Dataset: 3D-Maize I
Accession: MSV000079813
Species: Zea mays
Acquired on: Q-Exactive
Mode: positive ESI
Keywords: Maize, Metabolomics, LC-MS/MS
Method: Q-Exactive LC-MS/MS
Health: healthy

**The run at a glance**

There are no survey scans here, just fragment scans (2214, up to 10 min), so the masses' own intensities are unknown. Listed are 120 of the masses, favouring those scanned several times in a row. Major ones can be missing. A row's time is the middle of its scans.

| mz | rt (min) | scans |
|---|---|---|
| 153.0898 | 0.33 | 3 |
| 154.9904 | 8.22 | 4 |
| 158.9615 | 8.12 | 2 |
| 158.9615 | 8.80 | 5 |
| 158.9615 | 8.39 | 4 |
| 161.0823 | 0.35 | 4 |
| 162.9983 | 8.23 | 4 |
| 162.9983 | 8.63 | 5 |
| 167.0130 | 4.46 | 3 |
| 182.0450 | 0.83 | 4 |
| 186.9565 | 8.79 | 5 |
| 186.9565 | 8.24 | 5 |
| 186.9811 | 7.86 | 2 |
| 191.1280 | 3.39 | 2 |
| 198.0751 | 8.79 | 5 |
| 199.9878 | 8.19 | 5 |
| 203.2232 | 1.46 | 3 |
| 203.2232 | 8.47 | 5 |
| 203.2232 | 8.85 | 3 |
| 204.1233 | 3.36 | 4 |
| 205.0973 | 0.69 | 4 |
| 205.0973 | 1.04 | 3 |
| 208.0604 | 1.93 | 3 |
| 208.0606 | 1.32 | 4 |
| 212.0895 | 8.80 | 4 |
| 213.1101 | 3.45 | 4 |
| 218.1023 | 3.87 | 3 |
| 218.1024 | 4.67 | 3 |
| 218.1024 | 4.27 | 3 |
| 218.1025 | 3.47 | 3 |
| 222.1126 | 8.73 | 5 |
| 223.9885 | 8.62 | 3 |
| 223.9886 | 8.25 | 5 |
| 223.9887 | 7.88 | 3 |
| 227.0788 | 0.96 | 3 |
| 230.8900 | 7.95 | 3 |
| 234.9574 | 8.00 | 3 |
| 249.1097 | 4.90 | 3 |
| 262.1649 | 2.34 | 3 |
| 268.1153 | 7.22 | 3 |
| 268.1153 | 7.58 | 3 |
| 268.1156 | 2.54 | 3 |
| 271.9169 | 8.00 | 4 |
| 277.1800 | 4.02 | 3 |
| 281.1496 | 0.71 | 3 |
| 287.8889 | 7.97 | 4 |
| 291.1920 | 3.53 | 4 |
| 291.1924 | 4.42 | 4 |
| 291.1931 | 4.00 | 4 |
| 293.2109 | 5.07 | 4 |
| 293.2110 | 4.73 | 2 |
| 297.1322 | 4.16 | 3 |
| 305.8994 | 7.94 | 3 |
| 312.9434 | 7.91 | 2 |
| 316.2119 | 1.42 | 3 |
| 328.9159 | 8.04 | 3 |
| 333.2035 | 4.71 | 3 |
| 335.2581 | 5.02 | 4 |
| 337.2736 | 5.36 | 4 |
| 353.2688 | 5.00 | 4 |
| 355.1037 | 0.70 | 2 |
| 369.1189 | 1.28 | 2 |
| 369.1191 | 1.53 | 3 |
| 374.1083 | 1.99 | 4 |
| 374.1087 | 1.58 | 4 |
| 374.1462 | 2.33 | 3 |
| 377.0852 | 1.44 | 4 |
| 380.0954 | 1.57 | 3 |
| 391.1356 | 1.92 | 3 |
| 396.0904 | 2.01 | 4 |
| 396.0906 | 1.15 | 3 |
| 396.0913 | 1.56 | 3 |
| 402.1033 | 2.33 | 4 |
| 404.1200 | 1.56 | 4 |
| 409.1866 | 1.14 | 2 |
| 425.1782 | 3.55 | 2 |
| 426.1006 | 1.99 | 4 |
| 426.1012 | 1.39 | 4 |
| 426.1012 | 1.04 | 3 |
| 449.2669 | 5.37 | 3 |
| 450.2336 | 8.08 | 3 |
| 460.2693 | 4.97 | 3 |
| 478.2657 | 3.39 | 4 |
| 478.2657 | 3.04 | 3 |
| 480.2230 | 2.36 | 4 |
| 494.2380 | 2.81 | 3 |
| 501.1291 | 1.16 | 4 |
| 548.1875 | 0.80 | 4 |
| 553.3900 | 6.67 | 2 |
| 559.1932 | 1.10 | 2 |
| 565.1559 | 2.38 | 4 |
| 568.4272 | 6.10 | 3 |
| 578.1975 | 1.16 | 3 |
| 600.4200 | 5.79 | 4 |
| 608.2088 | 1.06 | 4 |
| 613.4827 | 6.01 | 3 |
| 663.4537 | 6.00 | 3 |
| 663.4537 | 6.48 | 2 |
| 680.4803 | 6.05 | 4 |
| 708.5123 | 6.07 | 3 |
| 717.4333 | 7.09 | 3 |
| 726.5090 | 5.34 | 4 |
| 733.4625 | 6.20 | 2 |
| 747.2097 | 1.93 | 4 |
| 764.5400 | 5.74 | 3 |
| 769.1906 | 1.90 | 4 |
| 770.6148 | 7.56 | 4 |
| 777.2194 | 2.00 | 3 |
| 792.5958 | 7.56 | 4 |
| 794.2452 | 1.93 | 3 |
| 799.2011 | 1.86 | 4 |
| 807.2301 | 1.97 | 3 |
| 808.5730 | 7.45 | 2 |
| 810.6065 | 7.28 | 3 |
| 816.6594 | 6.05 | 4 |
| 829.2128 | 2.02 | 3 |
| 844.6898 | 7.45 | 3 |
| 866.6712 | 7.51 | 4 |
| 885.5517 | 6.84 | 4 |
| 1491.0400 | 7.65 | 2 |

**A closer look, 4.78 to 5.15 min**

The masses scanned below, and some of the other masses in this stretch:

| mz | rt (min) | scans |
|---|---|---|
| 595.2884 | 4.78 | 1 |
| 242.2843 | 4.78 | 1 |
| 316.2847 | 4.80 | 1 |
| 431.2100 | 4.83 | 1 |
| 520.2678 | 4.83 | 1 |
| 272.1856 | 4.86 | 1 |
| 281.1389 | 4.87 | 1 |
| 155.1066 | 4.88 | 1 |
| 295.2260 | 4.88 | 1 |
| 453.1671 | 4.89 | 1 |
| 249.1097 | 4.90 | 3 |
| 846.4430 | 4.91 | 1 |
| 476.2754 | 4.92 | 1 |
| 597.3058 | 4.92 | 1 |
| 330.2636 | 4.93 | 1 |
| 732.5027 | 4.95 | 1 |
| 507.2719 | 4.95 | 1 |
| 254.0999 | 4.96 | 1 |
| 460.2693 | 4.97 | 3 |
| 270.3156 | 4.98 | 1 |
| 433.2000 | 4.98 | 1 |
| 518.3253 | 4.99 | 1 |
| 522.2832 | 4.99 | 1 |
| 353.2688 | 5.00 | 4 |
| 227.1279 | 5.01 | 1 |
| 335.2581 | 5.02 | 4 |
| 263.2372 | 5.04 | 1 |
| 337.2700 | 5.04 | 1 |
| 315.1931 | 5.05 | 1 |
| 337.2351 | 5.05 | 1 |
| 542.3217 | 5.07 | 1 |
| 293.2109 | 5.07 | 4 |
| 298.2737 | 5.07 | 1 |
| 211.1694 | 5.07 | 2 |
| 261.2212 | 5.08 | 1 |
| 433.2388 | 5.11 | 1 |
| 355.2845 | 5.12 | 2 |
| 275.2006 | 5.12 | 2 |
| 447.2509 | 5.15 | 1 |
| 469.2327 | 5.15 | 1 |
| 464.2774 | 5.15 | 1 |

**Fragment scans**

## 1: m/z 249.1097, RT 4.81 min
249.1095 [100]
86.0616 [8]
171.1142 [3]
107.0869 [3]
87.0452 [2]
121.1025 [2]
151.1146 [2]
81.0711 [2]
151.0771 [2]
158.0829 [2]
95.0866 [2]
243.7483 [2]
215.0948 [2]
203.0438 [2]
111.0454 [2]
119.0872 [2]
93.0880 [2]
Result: Tentative composition C12H18NaO4+. A better scan would help confirm this.

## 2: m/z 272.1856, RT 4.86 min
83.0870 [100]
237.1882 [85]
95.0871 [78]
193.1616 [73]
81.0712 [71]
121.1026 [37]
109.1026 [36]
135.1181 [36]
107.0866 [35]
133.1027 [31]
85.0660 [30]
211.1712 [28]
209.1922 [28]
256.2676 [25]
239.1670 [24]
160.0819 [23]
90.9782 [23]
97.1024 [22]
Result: Tentative composition C14H26NO4+. A better scan would help confirm this.

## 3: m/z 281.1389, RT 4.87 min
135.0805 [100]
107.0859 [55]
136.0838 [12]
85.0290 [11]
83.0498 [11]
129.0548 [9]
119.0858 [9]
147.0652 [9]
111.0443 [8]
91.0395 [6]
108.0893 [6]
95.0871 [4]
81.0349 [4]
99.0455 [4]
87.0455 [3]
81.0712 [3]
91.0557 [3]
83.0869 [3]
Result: The ion is C15H21O5+.
Assigned peaks: 83.0498 C5H7O+; 85.0290 C4H5O2+; 91.0395 C3H7O3+; 107.0859 C8H11+; 111.0443 C6H7O2+; 119.0858 C9H11+; 129.0548 C6H9O3+; 135.0805 C9H11O+; 147.0652 C6H11O4+
Candidates for C15H22O6 [M+H-H2O]+, with the chance of each: 9% Cc1ccc(C2OC(CO)C(O)C(C(O)CO)O2)cc1C; 5% Cc1ccc(C2OCC(O)C(C(O)C(O)CO)O2)c(C)c1; 86% something else

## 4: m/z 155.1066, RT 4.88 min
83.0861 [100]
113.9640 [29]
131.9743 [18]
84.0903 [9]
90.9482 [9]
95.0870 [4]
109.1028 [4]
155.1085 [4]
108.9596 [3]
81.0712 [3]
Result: The ion is C9H15O2+.
Assigned peaks: 83.0861 C6H11+; 155.1085 C9H15O2+ (precursor)
Candidates for C9H14O2 [M+H]+, with the chance of each: 21% [(E)-hex-3-enyl] prop-2-enoate, C=CC(=O)OCCC=CCC; 79% something else

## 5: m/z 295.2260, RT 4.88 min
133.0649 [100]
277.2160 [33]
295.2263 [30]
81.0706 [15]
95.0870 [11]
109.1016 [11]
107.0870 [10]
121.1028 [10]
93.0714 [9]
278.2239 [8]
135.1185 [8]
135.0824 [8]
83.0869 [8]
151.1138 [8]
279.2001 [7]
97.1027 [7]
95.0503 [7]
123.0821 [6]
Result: The ion is C18H31O3+. A better scan would help confirm this.
Assigned peaks: 81.0706 C6H9+; 95.0503 C6H7O+; 109.1016 C8H13+; 133.0649 C9H9O+; 277.2160 C18H29O2+; 295.2263 C18H31O3+ (precursor)

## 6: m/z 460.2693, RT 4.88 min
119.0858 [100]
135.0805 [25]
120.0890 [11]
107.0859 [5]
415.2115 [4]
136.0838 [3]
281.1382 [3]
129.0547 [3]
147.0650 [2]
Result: Ion C26H38NO6+, likely [M+NH4]+ of C26H34O6; structure open. A better scan would help confirm this.
Assigned peaks: 107.0859 C8H11+; 119.0858 C9H11+; 135.0805 C9H11O+; 415.2115 C24H31O6+

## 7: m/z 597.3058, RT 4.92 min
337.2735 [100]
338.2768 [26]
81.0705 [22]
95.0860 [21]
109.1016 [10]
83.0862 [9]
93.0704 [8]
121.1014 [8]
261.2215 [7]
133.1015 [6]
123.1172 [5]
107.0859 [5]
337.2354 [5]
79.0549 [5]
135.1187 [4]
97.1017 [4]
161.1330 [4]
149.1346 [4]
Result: Tentatively the lipid LPI 18:2 (C27H49O12P, [M+H]+).
Assigned peaks: 79.0549 C6H7+; 81.0705 C6H9+; 83.0862 C6H11+; 93.0704 C7H9+; 95.0860 C7H11+; 97.1017 C7H13+; 107.0859 C8H11+; 109.1016 C8H13+; 121.1014 C9H13+; 123.1172 C9H15+; 133.1015 C10H13+; 161.1330 C12H17+; 261.2215 C18H29O+; 337.2735 C21H37O3+

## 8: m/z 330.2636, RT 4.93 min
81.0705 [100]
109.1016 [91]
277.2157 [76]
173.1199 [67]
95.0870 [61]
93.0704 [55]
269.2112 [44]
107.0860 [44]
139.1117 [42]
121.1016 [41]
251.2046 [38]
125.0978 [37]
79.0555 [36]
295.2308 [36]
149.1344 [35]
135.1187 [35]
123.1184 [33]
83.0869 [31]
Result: The ion is C18H36NO4+. A better scan would help confirm this.
Assigned peaks: 81.0705 C6H9+; 93.0704 C7H9+; 107.0860 C8H11+; 109.1016 C8H13+; 121.1016 C9H13+; 139.1117 C9H15O+; 173.1199 C12H15N+•; 269.2112 C16H29O3+; 277.2157 C18H29O2+

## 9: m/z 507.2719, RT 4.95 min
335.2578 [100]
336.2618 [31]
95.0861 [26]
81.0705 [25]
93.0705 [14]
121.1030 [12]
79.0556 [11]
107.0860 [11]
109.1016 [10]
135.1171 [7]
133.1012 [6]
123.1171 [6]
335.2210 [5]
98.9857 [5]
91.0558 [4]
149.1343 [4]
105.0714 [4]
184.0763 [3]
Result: Likely the lipid LPG 18:3 (C24H43O9P, [M+H]+).
Assigned peaks: 81.0705 C6H9+; 93.0705 C7H9+; 95.0861 C7H11+; 107.0860 C8H11+; 109.1016 C8H13+; 123.1171 C9H15+; 133.1012 C10H13+; 135.1171 C10H15+; 335.2578 C21H35O3+

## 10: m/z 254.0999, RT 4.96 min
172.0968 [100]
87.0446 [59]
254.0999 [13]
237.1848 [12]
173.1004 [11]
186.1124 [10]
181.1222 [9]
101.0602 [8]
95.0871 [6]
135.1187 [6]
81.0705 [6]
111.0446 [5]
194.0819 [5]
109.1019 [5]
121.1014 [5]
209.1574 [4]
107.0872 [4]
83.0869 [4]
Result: Tentatively 2-[acetyl(2-acetyloxyethyl)amino]ethyl acetate, CC(=O)OCCN(CCOC(C)=O)C(C)=O (C10H17NO5, [M+Na]+).
Assigned peaks: 81.0705 C6H9+; 87.0446 C4H7O2+; 101.0602 C5H9O2+; 109.1019 C8H13+; 111.0446 C6H7O2+; 121.1014 C9H13+; 172.0968 C8H14NO3+; 186.1124 C9H16NO3+; 194.0819 C10H12NO3+; 254.0999 C10H17NNaO5+ (precursor)
Candidates for C10H17NO5 [M+Na]+, with the chance of each: 61% 2-[acetyl(2-acetyloxyethyl)amino]ethyl acetate, CC(=O)OCCN(CCOC(C)=O)C(C)=O; 39% something else

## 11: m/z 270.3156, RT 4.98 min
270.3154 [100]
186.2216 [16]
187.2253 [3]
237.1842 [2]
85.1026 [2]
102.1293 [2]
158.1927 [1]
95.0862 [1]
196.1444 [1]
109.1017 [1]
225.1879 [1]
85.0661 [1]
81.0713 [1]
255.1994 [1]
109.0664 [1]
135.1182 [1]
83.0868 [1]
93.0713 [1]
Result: The ion is C18H40N+. Class: Organonitrogen compounds. A better scan would help confirm this.
Assigned peaks: 186.2216 C12H28N+; 270.3154 C18H40N+ (precursor)

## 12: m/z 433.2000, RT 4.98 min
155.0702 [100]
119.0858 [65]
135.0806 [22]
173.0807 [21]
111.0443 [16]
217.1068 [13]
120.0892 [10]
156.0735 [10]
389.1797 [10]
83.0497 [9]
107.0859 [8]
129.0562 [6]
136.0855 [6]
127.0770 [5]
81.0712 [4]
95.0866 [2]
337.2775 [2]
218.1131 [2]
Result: Low-mass fragments fit 119.0858 C9H11+, 111.0443 C6H7O2+, 107.0859 C8H11+, 83.0497 C5H7O+. No confident formula. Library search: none.

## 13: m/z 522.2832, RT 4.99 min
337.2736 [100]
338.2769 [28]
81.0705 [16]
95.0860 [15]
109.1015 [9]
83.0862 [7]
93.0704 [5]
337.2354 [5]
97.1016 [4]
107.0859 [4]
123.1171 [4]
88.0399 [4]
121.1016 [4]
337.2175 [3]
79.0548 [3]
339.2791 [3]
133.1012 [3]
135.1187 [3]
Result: The ion is C24H45NO9P+. Class: Glycerophospholipids.
Assigned peaks: 81.0705 C6H9+; 83.0862 C6H11+; 93.0704 C7H9+; 95.0860 C7H11+; 97.1016 C7H13+; 107.0859 C8H11+; 109.1015 C8H13+; 337.2736 C21H37O3+

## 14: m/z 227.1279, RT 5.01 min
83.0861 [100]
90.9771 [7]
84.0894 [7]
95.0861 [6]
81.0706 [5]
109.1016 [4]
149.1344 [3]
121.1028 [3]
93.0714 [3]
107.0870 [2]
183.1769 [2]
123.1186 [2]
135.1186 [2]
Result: Ion C12H19O4+, likely [M+H]+ of C12H18O4; structure open. A better scan would help confirm this.
Assigned peaks: 81.0706 C6H9+; 83.0861 C6H11+; 95.0861 C7H11+

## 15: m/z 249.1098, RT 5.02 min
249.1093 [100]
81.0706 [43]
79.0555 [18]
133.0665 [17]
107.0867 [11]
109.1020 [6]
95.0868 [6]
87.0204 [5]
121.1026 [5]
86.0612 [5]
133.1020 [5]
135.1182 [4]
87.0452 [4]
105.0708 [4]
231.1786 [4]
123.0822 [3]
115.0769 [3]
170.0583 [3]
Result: Tentative composition C12H18NaO4+.
Assigned peaks: 81.0706 C6H9+; 87.0452 C4H7O2+; 95.0868 C7H11+; 105.0708 C8H9+; 107.0867 C8H11+; 109.1020 C8H13+; 133.1020 C10H13+; 135.1182 C10H15+; 249.1093 C12H18NaO4+ (precursor)

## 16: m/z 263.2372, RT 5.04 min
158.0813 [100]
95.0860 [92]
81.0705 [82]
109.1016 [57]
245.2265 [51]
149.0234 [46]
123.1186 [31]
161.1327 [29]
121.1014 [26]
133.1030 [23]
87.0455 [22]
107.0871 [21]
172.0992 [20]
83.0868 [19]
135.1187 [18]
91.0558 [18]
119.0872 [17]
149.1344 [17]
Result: Losses from the precursor: H2O to 245.2265. Low-mass fragments fit 161.1327 C12H17+, 121.1014 C9H13+, 109.1016 C8H13+, 95.0860 C7H11+, 81.0705 C6H9+. No confident formula. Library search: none.

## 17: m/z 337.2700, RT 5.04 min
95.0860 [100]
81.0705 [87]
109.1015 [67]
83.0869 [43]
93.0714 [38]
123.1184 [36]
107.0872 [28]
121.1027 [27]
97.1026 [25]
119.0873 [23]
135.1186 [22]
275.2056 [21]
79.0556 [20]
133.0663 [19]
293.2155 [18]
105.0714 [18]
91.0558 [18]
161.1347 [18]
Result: Low-mass fragments fit 109.1015 C8H13+, 95.0860 C7H11+, 81.0705 C6H9+. No confident formula. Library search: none.

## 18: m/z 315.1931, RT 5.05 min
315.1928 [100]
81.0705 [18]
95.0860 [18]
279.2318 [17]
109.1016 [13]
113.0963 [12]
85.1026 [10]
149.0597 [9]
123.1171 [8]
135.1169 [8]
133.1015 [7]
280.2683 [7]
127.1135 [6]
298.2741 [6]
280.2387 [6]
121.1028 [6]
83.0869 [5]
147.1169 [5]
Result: The ion is C18H28NaO3+. Another ion of the same compound would help confirm this.
Assigned peaks: 81.0705 C6H9+; 95.0860 C7H11+; 109.1016 C8H13+; 113.0963 C7H13O+; 123.1171 C9H15+; 133.1015 C10H13+; 135.1169 C10H15+; 147.1169 C11H15+; 149.0597 C9H9O2+; 315.1928 C18H28NaO3+ (precursor)

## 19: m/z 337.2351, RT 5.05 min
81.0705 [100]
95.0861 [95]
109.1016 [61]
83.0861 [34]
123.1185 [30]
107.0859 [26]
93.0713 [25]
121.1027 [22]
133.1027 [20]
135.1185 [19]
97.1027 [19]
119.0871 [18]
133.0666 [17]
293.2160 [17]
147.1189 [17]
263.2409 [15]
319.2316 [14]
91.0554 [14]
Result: Low-mass fragments fit 109.1016 C8H13+, 107.0859 C8H11+, 95.0861 C7H11+, 83.0861 C6H11+, 81.0705 C6H9+. No confident formula. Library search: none.

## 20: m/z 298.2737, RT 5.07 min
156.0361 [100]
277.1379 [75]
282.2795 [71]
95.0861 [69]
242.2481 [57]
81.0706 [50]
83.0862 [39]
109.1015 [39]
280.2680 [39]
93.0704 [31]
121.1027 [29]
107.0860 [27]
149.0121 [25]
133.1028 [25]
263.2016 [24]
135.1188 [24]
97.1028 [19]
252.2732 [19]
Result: The ion is C18H36NO2+. A better scan would help confirm this. Some main peaks are unassigned, so the spectrum may be mixed.

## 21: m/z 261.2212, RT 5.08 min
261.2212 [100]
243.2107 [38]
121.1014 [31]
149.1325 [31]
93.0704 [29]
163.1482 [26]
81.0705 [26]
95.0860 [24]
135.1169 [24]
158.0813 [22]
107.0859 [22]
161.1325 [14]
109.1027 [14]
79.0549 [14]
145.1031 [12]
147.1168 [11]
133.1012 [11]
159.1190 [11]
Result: The ion is C18H29O+. Class: Fatty Acyls.
Assigned peaks: 79.0549 C6H7+; 81.0705 C6H9+; 93.0704 C7H9+; 95.0860 C7H11+; 107.0859 C8H11+; 121.1014 C9H13+; 133.1012 C10H13+; 135.1169 C10H15+; 147.1168 C11H15+; 149.1325 C11H17+; 161.1325 C12H17+; 163.1482 C12H19+; 243.2107 C18H27+; 261.2212 C18H29O+ (precursor)

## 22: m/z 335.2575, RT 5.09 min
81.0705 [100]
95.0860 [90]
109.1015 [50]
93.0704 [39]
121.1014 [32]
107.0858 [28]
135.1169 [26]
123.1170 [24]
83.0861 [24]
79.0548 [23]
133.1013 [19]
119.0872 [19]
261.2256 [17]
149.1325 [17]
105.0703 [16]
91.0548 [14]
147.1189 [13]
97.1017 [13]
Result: Ranked ion formulas (unconfirmed): C21H35O3+ 0.83. Assuming C21H35O3+: assigned ions: 149.1325 C11H17+, 135.1169 C10H15+, 133.1013 C10H13+, 123.1170 C9H15+, 121.1014 C9H13+, 109.1015 C8H13+, 107.0858 C8H11+, 105.0703 C8H9+, 97.1017 C7H13+, 95.0860 C7H11+, 93.0704 C7H9+, 91.0548 C7H7+, 83.0861 C6H11+, 81.0705 C6H9+, 79.0548 C6H7+. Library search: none.

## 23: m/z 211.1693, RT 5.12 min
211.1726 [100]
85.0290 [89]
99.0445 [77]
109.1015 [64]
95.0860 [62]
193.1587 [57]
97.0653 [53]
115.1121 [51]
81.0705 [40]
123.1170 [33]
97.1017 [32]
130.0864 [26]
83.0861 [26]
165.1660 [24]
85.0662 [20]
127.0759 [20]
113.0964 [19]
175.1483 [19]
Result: Losses from the precursor: H2O to 193.1587, 2 H2O to 175.1483. Low-mass fragments fit 127.0759 C7H11O2+, 123.1170 C9H15+, 115.1121 C7H15O+, 113.0964 C7H13O+, 109.1015 C8H13+, 99.0445 C5H7O2+, 97.1017 C7H13+, 97.0653 C6H9O+, 95.0860 C7H11+, 85.0290 C4H5O2+, 83.0861 C6H11+, 81.0705 C6H9+. No confident formula. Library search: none.

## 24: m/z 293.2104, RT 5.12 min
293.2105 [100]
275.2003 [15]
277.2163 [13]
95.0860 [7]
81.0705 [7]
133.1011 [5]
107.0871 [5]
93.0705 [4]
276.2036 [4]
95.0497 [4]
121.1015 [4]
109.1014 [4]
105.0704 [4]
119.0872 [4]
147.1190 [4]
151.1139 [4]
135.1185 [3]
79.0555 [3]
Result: The ion is C18H29O3+.

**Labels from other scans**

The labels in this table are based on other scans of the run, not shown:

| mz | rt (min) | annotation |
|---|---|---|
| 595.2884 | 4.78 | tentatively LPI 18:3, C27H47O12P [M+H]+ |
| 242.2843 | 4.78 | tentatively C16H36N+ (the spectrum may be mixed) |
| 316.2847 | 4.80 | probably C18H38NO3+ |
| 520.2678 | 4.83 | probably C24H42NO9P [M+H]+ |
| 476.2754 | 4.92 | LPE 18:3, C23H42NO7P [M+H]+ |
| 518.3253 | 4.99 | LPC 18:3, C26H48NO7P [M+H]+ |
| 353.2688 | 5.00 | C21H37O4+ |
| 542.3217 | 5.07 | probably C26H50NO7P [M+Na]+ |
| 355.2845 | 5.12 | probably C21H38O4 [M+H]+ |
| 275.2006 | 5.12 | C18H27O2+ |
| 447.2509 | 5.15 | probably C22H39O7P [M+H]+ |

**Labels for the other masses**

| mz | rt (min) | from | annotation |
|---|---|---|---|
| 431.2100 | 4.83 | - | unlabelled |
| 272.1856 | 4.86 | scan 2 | tentatively C14H26NO4+ |
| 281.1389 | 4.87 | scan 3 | C15H21O5+ |
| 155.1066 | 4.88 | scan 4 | C9H15O2+ |
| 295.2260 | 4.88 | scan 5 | probably C18H31O3+ |
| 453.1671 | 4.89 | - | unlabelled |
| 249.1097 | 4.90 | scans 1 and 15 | tentatively C12H18NaO4+ |
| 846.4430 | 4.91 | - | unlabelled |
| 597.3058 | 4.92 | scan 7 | tentatively LPI 18:2, C27H49O12P [M+H]+ |
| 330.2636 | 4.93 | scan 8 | probably C18H36NO4+ |
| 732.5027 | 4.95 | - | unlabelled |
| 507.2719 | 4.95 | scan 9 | likely LPG 18:3, C24H43O9P [M+H]+ |
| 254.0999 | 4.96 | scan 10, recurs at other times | tentatively 2-[acetyl(2-acetyloxyethyl)amino]ethyl acetate, C10H17NO5 [M+Na]+, usually a lab contaminant (perhaps background, or a peak's tail) |
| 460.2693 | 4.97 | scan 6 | probably C26H34O6 [M+NH4]+ |
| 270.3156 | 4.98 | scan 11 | probably C18H40N+ |
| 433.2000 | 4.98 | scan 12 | unlabelled |
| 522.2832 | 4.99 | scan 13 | C24H45NO9P+ |
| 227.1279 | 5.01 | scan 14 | probably C12H18O4 [M+H]+ |
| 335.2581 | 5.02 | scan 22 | unlabelled |
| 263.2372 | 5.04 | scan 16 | unlabelled |
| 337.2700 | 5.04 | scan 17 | unlabelled |
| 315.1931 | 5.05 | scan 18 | probably C18H28NaO3+ |
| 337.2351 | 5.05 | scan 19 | unlabelled |
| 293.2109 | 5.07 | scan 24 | probably C18H29O3+ |
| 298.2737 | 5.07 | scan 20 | probably C18H36NO2+ (the spectrum may be mixed) |
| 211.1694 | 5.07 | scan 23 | unlabelled |
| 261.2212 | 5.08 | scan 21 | C18H29O+ |
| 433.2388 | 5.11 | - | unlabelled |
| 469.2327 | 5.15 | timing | probably [M+Na]+ of the molecule that gives 447.2509 (C22H39O7P) |
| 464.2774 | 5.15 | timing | probably [M+NH4]+ of the molecule that gives 447.2509 (C22H39O7P) |

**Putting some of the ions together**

- At 5.15 min, 3 masses probably come from one molecule, C22H39O7P: 447.2509 [M+H]+, 469.2327 [M+Na]+ and 464.2774 [M+NH4]+.